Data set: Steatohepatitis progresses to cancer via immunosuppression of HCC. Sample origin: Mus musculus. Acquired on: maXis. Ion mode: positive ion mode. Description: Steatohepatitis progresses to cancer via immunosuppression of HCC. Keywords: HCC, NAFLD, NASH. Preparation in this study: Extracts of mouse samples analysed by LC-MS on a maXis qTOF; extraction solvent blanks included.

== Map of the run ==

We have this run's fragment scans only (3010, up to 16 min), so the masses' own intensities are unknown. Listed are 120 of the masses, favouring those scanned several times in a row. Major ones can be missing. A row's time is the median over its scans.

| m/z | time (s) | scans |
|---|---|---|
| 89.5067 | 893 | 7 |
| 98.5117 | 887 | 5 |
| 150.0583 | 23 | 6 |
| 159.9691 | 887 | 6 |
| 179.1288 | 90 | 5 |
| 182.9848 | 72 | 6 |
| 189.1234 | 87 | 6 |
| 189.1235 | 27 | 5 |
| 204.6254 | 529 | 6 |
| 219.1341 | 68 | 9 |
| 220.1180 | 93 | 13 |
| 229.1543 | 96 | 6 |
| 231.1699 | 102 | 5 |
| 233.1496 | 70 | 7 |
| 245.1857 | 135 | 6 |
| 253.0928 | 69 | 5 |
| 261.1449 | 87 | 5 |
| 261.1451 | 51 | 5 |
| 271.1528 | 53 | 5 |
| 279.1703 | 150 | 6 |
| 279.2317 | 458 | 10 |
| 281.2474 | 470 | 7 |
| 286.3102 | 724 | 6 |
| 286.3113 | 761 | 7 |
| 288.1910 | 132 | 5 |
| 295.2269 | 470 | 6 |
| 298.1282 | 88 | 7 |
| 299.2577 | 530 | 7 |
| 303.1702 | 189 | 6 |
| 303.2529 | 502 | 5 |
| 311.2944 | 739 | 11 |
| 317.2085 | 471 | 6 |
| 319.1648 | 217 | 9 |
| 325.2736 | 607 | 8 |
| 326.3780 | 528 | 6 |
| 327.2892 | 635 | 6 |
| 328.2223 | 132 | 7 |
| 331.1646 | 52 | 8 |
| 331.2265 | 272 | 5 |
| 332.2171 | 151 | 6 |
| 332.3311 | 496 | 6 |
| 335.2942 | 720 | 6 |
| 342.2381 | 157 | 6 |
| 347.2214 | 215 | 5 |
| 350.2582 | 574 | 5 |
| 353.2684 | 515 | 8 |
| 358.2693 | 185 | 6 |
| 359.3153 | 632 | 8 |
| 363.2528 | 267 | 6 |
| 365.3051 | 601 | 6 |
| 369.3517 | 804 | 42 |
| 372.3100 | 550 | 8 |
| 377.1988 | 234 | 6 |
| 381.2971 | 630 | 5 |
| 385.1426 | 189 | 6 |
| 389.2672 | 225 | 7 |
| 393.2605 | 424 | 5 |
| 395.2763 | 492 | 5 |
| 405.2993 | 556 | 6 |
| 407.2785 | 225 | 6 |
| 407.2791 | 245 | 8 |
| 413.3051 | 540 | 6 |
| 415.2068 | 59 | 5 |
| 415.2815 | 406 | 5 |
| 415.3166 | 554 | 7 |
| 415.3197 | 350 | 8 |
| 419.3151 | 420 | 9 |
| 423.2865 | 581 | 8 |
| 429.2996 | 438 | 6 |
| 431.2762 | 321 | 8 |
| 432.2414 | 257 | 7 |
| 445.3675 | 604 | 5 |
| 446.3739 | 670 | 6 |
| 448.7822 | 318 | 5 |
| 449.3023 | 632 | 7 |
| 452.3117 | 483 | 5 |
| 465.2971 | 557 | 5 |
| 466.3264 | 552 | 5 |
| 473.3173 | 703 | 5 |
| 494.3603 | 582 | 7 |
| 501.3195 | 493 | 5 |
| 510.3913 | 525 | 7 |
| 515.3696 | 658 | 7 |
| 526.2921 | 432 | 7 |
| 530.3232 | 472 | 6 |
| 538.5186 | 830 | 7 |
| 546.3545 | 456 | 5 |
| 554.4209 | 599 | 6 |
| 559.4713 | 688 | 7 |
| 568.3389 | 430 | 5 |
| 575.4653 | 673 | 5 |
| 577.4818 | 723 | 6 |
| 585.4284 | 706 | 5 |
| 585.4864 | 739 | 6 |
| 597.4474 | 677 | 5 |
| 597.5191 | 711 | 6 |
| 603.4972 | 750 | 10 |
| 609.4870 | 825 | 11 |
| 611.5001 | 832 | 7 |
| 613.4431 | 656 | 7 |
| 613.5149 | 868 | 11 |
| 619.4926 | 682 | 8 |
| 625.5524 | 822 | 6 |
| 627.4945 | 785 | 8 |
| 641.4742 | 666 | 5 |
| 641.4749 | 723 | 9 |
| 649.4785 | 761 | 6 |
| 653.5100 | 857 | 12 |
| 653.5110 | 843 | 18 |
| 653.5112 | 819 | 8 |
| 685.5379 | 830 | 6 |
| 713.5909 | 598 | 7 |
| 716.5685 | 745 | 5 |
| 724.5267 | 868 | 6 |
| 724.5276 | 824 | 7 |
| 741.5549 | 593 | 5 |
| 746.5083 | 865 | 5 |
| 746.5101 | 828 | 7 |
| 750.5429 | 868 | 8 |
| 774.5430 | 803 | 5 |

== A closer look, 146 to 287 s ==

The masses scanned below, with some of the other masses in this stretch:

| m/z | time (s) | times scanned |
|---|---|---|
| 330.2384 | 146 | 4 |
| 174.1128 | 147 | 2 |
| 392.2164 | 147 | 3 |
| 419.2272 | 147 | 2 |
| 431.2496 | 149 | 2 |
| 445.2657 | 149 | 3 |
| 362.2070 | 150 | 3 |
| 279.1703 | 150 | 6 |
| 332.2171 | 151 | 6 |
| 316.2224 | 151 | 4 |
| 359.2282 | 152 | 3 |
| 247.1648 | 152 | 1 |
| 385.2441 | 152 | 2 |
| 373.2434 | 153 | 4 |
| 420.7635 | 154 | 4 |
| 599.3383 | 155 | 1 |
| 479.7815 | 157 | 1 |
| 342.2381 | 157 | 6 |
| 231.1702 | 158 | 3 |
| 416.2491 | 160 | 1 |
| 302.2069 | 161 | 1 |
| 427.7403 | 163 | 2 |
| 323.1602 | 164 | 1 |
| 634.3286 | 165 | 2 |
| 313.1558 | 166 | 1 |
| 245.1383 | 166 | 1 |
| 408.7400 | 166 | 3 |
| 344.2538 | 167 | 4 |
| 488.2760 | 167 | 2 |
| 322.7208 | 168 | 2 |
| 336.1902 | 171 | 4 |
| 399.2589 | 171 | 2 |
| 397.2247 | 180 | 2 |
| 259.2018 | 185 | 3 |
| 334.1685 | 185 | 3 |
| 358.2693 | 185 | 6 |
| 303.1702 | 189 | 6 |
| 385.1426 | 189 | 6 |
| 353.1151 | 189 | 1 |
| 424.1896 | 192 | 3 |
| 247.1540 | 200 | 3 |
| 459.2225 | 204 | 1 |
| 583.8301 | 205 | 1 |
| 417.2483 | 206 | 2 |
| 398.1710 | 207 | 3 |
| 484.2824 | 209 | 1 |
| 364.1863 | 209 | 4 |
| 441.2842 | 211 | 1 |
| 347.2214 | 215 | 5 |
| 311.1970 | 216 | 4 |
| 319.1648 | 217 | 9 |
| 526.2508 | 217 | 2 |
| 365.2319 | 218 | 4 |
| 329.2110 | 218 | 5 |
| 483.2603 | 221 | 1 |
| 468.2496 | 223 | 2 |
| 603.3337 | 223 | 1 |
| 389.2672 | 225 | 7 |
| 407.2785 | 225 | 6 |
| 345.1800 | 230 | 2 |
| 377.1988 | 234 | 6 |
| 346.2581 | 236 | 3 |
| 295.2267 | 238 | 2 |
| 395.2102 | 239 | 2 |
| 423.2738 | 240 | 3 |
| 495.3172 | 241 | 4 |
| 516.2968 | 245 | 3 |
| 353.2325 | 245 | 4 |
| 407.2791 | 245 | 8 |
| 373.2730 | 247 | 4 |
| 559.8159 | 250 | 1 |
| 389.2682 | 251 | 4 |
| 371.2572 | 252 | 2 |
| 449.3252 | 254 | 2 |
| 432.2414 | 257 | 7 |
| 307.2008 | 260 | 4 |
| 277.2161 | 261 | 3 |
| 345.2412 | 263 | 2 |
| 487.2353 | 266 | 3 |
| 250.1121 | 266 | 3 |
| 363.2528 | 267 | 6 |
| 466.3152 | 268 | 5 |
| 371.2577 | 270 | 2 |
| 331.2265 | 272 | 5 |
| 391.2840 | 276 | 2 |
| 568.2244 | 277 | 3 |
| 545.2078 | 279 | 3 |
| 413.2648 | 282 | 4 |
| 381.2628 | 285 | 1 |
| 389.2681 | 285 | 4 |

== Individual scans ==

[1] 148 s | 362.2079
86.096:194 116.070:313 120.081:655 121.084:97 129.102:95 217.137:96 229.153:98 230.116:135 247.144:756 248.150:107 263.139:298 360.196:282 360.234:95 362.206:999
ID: Tentatively Val-Phe-Pro, CC(C)C(N)C(=O)NC(Cc1ccccc1)C(=O)N1CCCC1C(=O)O or a related isomer (C19H27N3O4, [M+H]+). Class: Carboxylic acids and derivatives.
Peak formulas, by exact mass:
- 362.206 = precursor
- 263.139 = C14H19N2O3+
- 247.144 = C14H19N2O2+
- 230.116 = C14H16NO2+
- 129.102 = C6H13N2O+
- 120.081 = C8H10N+
- 116.070 = C5H10NO2+
- 86.096 = C5H12N+

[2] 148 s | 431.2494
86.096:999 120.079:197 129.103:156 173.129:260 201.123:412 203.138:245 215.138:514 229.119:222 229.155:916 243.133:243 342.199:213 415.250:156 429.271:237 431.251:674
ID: Ion formula probably C19H35N4O7+.
Peak formulas, by exact mass:
- 431.251 = precursor
- 229.155 = C11H21N2O3+
- 229.119 = C10H17N2O4+
- 215.138 = C10H19N2O3+
- 201.123 = C9H17N2O3+
- 173.129 = C8H17N2O2+
- 86.096 = C5H12N+

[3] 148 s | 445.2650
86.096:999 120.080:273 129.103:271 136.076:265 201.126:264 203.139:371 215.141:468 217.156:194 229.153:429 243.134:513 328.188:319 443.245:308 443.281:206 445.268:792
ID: By mass alone: 136.076 C8H10NO+, 129.103 C6H13N2O+, 86.096 C5H12N+. Formula: undetermined. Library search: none.

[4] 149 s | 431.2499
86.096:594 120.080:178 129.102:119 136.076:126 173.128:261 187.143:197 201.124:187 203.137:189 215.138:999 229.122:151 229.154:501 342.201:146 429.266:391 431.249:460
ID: Ion formula probably C19H35N4O7+.
Peak formulas, by exact mass:
- 431.249 = precursor
- 342.201 = C16H28N3O5+
- 229.154 = C11H21N2O3+
- 229.122 = C15H17O2+
- 215.138 = C10H19N2O3+
- 201.124 = C9H17N2O3+
- 187.143 = C9H19N2O2+
- 173.128 = C8H17N2O2+
- 136.076 = C8H10NO+
- 129.102 = C6H13N2O+
- 120.080 = C8H10N+
- 86.096 = C5H12N+

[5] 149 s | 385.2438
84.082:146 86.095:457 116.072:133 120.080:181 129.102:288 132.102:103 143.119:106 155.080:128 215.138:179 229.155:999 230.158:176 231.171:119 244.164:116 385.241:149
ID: Likely formula C18H32N4O5 ([M+H]+, ion C18H33N4O5+).
Peak formulas, by exact mass:
- 385.241 = precursor
- 231.171 = C11H23N2O3+
- 229.155 = C11H21N2O3+
- 215.138 = C10H19N2O3+
- 132.102 = C6H14NO2+
- 129.102 = C6H13N2O+
- 120.080 = C8H10N+
- 86.095 = C5H12N+

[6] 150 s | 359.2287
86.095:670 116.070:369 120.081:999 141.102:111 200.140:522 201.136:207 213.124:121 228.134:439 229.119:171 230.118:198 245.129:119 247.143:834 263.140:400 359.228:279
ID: Ion formula probably C16H31N4O5+.
Peak formulas, by exact mass:
- 359.228 = precursor
- 263.140 = C14H19N2O3+
- 247.143 = C14H19N2O2+
- 245.129 = C14H17N2O2+
- 228.134 = C10H18N3O3+
- 200.140 = C9H18N3O2+
- 141.102 = C7H13N2O+
- 120.081 = C8H10N+
- 116.070 = C5H10NO2+
- 86.095 = C5H12N+

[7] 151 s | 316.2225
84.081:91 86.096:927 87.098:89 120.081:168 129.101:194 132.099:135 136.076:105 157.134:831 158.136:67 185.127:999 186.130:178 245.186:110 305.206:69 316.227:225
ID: Likely formula C15H29N3O4 ([M+H]+, ion C15H30N3O4+). This scan alone may not settle the call.
Peak formulas, by exact mass:
- 245.186 = C12H25N2O3+
- 157.134 = C8H17N2O+
- 136.076 = C8H10NO+
- 120.081 = C8H10N+
- 86.096 = C5H12N+
- 84.081 = C5H10N+
Chance of each structure for C15H29N3O4 [M+H]+:
- Leu-Ala-Leu, CC(C)CC(N)C(=O)NC(C)C(=O)NC(CC(C)C)C(=O)O 11%
- Ala-Ile-Ile, CCC(C)C(NC(=O)C(NC(=O)C(C)N)C(C)CC)C(=O)O 5%
- Ala-Leu-Leu, CC(C)CC(NC(=O)C(CC(C)C)NC(=O)C(C)N)C(=O)O 4%
- Ala-Ile-Leu, CCC(C)C(NC(=O)C(C)N)C(=O)NC(CC(C)C)C(=O)O 3%
- Ala-Leu-Ile, CCC(C)C(NC(=O)C(CC(C)C)NC(=O)C(C)N)C(=O)O 3%
- other 74%

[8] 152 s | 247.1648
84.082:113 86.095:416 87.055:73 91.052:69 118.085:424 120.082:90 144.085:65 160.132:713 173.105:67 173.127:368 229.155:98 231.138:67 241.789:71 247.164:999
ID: Likely formula C11H22N2O4 ([M+H]+, ion C11H23N2O4+).
Peak formulas, by exact mass:
- 247.164 = precursor
- 229.155 = C11H21N2O3+
- 160.132 = C8H18NO2+
- 118.085 = C5H12NO2+
- 87.055 = C3H7N2O+

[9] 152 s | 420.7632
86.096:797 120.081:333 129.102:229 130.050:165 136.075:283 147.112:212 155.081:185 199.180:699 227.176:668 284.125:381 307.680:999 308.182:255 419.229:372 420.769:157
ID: By mass alone: 155.081 C7H11N2O2+, 130.050 C5H8NO3+, 120.081 C8H10N+, 86.096 C5H12N+. Formula: undetermined. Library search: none.

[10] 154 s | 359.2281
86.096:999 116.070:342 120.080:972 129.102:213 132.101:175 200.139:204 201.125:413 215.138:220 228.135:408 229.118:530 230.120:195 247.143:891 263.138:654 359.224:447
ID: Ion formula probably C16H31N4O5+.
Peak formulas, by exact mass:
- 229.118 = C10H17N2O4+
- 215.138 = C10H19N2O3+
- 200.139 = C9H18N3O2+
- 132.101 = C6H14NO2+
- 129.102 = C6H13N2O+
- 120.080 = C8H10N+
- 116.070 = C5H10NO2+
- 86.096 = C5H12N+

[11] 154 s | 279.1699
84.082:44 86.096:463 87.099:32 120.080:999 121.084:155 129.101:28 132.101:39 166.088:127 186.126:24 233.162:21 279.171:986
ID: Likely formula C15H22N2O3 ([M+H]+, ion C15H23N2O3+). This scan alone may not settle the call.
Peak formulas, by exact mass:
- 279.171 = precursor
- 120.080 = C8H10N+
- 86.096 = C5H12N+
Chance of each structure for C15H22N2O3 [M+H]+:
- H-Leu-Phe-OH, CC(C)CC(N)C(=O)NC(Cc1ccccc1)C(=O)O 13%
- H-Ile-Phe, CCC(C)C(N)C(=O)NC(Cc1ccccc1)C(=O)O 6%
- other 81%

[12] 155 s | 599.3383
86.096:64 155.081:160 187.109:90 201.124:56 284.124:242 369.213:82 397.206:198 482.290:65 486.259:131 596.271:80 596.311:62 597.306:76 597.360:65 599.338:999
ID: Likely formula C27H46N6O9 ([M+H]+, ion C27H47N6O9+). This scan alone may not settle the call.
Peak formulas, by exact mass:
- 599.338 = precursor
- 486.259 = C26H36N3O6+
- 397.206 = C18H29N4O6+
- 284.124 = C12H18N3O5+
- 201.124 = C9H17N2O3+
- 155.081 = C7H11N2O2+
- 86.096 = C5H12N+

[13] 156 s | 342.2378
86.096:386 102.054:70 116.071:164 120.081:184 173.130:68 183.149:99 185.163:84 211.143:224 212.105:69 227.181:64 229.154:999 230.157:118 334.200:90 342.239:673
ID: Likely diprotin A, CCC(C)C(N)C(=O)N1CCCC1C(=O)NC(C(=O)O)C(C)CC or a close isomer (C17H31N3O4, [M+H]+).
Peak formulas, by exact mass:
- 342.239 = precursor
- 229.154 = C11H21N2O3+
- 211.143 = C11H19N2O2+
- 183.149 = C10H19N2O+
- 120.081 = C8H10N+
- 116.071 = C5H10NO2+
- 86.096 = C5H12N+
Chance of each structure for C17H31N3O4 [M+H]+:
- diprotin A, CCC(C)C(N)C(=O)N1CCCC1C(=O)NC(C(=O)O)C(C)CC 31%
- Leu-Pro-Ile, CCC(C)C(NC(=O)C1CCCN1C(=O)C(N)CC(C)C)C(=O)O 6%
- Ile-Pro-Leu, CCC(C)C(N)C(=O)N1CCCC1C(=O)NC(CC(C)C)C(=O)O 4%
- Leu-Pro-Leu, CC(C)CC(N)C(=O)N1CCCC1C(=O)NC(CC(C)C)C(=O)O 3%
- other 56%

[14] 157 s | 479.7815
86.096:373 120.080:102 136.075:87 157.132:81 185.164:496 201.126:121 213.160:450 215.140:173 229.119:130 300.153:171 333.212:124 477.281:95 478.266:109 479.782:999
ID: By mass alone: 136.075 C8H10NO+, 120.080 C8H10N+, 86.096 C5H12N+. Formula: undetermined. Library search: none.

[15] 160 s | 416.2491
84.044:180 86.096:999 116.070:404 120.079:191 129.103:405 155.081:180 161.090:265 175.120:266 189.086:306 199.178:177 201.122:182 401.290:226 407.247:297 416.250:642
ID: By mass alone: 129.103 C6H13N2O+, 116.070 C5H10NO2+, 86.096 C5H12N+, 84.044 C4H6NO+. Formula: undetermined. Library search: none.

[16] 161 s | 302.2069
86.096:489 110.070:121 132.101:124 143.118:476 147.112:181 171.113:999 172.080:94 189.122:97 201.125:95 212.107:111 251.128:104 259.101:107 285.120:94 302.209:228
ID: Ion formula probably C14H28N3O4+.
Peak formulas, by exact mass:
- 302.209 = precursor
- 171.113 = C8H15N2O2+
- 147.112 = C6H15N2O2+
- 143.118 = C7H15N2O+
- 132.101 = C6H14NO2+
- 86.096 = C5H12N+
Chance of each structure for C14H27N3O4 [M+H]+:
- Gly-Leu-Ile, CCC(C)C(NC(=O)C(CC(C)C)NC(=O)CN)C(=O)O 14%
- Gly-Ile-Leu, CCC(C)C(NC(=O)CN)C(=O)NC(CC(C)C)C(=O)O 7%
- Gly-Ile-Ile, CCC(C)C(NC(=O)C(NC(=O)CN)C(C)CC)C(=O)O 6%
- CC(C)CC(N)C(=O)NCC(=O)NC(CC(C)C)C(=O)O 5%
- Gly-Leu-Leu, CC(C)CC(NC(=O)C(CC(C)C)NC(=O)CN)C(=O)O 3%
- other 65%

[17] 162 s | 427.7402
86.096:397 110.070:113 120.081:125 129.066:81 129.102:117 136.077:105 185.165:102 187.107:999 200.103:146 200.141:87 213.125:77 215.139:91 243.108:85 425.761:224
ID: By mass alone: 129.066 C5H9N2O2+, 120.081 C8H10N+, 86.096 C5H12N+. Formula: undetermined. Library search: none.

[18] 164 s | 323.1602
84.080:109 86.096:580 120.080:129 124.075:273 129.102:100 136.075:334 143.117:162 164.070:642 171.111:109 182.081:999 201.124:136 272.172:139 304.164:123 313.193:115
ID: Ion formula probably C16H23N2O5+.
Peak formulas, by exact mass:
- 201.124 = C9H17N2O3+
- 182.081 = C9H12NO3+
- 164.070 = C9H10NO2+
- 143.117 = C7H15N2O+
- 136.075 = C8H10NO+
- 129.102 = C6H13N2O+
- 124.075 = C7H10NO+
- 120.080 = C8H10N+
- 86.096 = C5H12N+
- 84.080 = C5H10N+

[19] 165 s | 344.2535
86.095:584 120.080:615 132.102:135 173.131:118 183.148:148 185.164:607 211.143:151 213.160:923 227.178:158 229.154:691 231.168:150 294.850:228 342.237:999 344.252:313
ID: Likely formula C17H33N3O4 ([M+H]+, ion C17H34N3O4+).
Peak formulas, by exact mass:
- 344.252 = precursor
- 229.154 = C11H21N2O3+
- 213.160 = C11H21N2O2+
- 211.143 = C11H19N2O2+
- 185.164 = C10H21N2O+
- 183.148 = C10H19N2O+
- 132.102 = C6H14NO2+
- 120.080 = C8H10N+
- 86.095 = C5H12N+

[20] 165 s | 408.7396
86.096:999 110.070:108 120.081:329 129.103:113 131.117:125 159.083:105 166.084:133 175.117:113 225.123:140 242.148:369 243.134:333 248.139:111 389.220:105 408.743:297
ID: By mass alone: 120.081 C8H10N+, 86.096 C5H12N+. Formula: undetermined. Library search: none.

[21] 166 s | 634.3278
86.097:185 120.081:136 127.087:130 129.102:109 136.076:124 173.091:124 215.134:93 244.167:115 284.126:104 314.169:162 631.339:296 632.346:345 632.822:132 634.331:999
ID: By mass alone: 136.076 C8H10NO+, 129.102 C6H13N2O+, 127.087 C6H11N2O+, 120.081 C8H10N+, 86.097 C5H12N+. Formula: undetermined. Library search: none.

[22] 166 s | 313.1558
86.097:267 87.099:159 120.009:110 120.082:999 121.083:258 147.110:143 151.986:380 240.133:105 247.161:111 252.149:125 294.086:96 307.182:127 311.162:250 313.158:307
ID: Ion formula probably C18H21N2O3+. This scan alone may not settle the call. Much of the strong signal is not assigned to this ion.

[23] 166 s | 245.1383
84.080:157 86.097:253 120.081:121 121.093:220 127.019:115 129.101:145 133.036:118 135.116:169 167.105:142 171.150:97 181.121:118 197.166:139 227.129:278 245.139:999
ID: Mass differences fit H2O to 227.129, CH2O2 + H2O to 181.121. By mass alone: 171.150 C9H19N2O+, 135.116 C10H15+, 120.081 C8H10N+, 86.097 C5H12N+, 84.080 C5H10N+. Formula: undetermined. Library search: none.

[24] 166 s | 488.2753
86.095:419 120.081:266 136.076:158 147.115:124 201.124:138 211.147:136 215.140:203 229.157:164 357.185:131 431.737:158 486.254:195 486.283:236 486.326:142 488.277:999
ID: By mass alone: 136.076 C8H10NO+, 120.081 C8H10N+. Formula: undetermined. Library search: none.

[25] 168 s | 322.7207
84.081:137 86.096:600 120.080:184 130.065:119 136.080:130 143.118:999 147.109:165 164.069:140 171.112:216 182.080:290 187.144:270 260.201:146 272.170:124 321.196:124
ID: By mass alone: 120.080 C8H10N+, 86.096 C5H12N+, 84.081 C5H10N+. Formula: undetermined. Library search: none.

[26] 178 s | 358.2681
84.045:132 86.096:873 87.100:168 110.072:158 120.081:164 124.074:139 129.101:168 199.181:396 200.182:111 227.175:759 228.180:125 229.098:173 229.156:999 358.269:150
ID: Likely formula C18H35N3O4 ([M+H]+, ion C18H36N3O4+). This scan alone may not settle the call.
Peak formulas, by exact mass:
- 358.269 = precursor
- 227.175 = C12H23N2O2+
- 199.181 = C11H23N2O+
- 129.101 = C6H13N2O+
- 120.081 = C8H10N+
- 86.096 = C5H12N+
- 84.045 = C4H6NO+

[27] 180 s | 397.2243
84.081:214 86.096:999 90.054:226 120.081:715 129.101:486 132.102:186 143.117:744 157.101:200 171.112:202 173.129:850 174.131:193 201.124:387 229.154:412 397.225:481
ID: By mass alone: 157.101 C12H13+, 132.102 C6H14NO2+, 120.081 C8H10N+, 86.096 C5H12N+, 84.081 C5H10N+. Formula: undetermined. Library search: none.

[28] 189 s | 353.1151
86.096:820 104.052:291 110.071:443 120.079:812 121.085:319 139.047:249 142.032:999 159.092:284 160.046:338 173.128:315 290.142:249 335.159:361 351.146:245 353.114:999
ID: By mass alone: 173.128 C8H17N2O2+, 121.085 C5H13O3+, 110.071 C5H8N3+. Formula: undetermined. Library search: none.

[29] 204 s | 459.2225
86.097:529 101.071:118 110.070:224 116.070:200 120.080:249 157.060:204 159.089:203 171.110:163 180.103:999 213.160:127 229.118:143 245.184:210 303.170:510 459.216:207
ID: By mass alone: 157.060 C6H9N2O3+, 101.071 C4H9N2O+, 86.097 C5H12N+. Formula: undetermined. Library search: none.

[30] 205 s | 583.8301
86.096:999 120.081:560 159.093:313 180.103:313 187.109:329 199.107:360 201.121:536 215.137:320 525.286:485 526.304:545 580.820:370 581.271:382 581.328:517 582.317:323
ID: By mass alone: 120.081 C8H10N+, 86.096 C5H12N+. Formula: undetermined. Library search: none.

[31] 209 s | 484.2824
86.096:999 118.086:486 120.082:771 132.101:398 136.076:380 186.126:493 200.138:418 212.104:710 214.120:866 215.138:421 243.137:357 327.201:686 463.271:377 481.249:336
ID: By mass alone: 136.076 C8H10NO+, 118.086 C5H12NO2+, 86.096 C5H12N+. Formula: undetermined. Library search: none.

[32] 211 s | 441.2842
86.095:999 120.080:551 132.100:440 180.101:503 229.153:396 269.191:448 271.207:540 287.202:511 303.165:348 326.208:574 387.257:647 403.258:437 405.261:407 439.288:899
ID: Formula: undetermined. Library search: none.

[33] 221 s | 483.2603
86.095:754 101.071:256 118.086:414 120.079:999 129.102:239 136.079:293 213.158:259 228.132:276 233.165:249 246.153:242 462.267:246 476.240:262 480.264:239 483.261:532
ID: By mass alone: 129.102 C6H13N2O+, 118.086 C5H12NO2+, 101.071 C4H9N2O+. Formula: undetermined. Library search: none.

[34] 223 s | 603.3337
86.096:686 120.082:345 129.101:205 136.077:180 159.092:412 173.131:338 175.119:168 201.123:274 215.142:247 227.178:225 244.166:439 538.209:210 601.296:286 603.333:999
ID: By mass alone: 159.092 C10H11N2+, 86.096 C5H12N+. Formula: undetermined. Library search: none.

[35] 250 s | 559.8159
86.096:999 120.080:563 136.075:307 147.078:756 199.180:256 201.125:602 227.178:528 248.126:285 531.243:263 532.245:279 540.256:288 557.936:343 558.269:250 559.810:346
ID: By mass alone: 120.080 C8H10N+, 86.096 C5H12N+. Formula: undetermined. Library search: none.

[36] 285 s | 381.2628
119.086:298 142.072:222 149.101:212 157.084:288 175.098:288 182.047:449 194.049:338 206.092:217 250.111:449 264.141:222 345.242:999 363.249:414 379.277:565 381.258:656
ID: Mass differences fit 2 H2O to 345.242. By mass alone: 119.086 C9H11+. Formula: undetermined. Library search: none.

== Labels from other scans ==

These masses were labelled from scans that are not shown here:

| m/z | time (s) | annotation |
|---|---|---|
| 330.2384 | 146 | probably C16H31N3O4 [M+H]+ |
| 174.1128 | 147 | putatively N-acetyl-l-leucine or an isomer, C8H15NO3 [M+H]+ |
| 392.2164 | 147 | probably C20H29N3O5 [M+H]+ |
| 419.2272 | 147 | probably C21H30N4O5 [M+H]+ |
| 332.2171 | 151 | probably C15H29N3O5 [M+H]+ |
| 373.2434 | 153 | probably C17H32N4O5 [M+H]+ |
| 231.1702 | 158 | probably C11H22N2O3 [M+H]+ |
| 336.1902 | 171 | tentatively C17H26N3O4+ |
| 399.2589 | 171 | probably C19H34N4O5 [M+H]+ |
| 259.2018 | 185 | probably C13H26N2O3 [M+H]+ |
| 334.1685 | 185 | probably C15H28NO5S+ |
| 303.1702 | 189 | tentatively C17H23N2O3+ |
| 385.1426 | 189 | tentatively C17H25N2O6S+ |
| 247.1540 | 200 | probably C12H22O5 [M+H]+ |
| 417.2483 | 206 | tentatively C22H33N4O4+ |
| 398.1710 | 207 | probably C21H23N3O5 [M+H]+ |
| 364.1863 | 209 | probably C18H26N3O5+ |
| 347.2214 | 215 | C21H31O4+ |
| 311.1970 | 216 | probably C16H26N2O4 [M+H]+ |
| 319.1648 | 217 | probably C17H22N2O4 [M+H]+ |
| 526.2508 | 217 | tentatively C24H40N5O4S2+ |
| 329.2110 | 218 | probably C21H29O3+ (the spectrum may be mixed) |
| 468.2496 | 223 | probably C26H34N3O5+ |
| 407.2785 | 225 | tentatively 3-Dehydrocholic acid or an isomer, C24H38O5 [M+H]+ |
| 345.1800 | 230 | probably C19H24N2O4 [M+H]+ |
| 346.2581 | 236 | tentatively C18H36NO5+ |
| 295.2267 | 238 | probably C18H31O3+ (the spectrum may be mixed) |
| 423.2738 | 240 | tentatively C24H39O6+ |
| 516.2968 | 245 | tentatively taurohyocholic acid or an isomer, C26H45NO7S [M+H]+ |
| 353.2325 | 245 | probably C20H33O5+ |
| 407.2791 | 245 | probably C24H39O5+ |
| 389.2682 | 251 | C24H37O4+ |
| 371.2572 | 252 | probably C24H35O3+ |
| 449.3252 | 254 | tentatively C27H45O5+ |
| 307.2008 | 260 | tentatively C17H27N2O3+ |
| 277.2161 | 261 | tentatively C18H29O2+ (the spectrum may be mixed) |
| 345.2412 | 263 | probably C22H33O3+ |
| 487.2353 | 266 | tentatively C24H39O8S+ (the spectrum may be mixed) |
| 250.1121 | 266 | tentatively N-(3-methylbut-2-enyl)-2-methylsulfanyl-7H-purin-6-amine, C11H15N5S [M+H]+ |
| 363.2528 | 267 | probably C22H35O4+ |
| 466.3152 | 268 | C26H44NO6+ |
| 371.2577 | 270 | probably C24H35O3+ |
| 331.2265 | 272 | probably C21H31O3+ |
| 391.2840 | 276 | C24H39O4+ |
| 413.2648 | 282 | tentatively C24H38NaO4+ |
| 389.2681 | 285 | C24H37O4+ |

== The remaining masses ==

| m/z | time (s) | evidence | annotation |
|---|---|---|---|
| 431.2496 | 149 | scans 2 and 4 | tentatively C19H35N4O7+ |
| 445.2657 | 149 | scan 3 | unknown |
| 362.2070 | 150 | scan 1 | tentatively Val-Phe-Pro or an isomer, C19H27N3O4 [M+H]+ |
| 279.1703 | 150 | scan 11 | probably C15H22N2O3 [M+H]+ |
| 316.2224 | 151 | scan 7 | probably C15H29N3O4 [M+H]+ |
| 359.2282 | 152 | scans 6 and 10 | tentatively C16H31N4O5+ |
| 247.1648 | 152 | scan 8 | probably C11H22N2O4 [M+H]+ |
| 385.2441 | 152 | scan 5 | probably C18H32N4O5 [M+H]+ |
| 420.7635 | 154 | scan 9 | unknown |
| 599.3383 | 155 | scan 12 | probably C27H46N6O9 [M+H]+ |
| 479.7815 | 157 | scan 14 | unknown |
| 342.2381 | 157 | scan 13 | likely diprotin A or an isomer, C17H31N3O4 [M+H]+ |
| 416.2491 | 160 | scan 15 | unknown |
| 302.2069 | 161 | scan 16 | tentatively C14H28N3O4+ |
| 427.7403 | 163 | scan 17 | unknown |
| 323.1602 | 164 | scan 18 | tentatively C16H23N2O5+ |
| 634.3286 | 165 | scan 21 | unknown |
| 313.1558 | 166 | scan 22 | tentatively C18H21N2O3+ (the spectrum may be mixed) |
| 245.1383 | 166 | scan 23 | unknown |
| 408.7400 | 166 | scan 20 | unknown |
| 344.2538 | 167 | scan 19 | probably C17H33N3O4 [M+H]+ |
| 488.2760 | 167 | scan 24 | unknown |
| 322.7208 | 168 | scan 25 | unknown |
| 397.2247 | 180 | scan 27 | unknown |
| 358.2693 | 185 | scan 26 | probably C18H35N3O4 [M+H]+ |
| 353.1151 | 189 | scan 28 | unknown |
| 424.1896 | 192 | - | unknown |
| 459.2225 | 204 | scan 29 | unknown |
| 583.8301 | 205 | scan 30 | unknown |
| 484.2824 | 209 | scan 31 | unknown |
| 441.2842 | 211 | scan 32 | unknown |
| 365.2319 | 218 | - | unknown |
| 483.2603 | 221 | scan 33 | unknown |
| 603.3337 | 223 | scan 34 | unknown |
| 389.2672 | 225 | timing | probably [M+H-H2O]+ of the molecule that gives 407.2785 (tentatively 3-Dehydrocholic acid or an isomer) |
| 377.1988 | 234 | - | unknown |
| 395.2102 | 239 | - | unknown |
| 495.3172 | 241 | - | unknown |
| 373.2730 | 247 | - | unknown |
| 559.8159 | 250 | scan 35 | unknown |
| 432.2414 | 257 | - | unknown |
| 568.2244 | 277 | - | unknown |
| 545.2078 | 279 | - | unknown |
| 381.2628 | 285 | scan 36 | unknown |

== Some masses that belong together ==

- At 225 s, 2 masses probably come from one molecule, tentatively 3-Dehydrocholic acid or an isomer (C24H38O5): 407.2785 [M+H]+ and 389.2672 [M+H-H2O]+.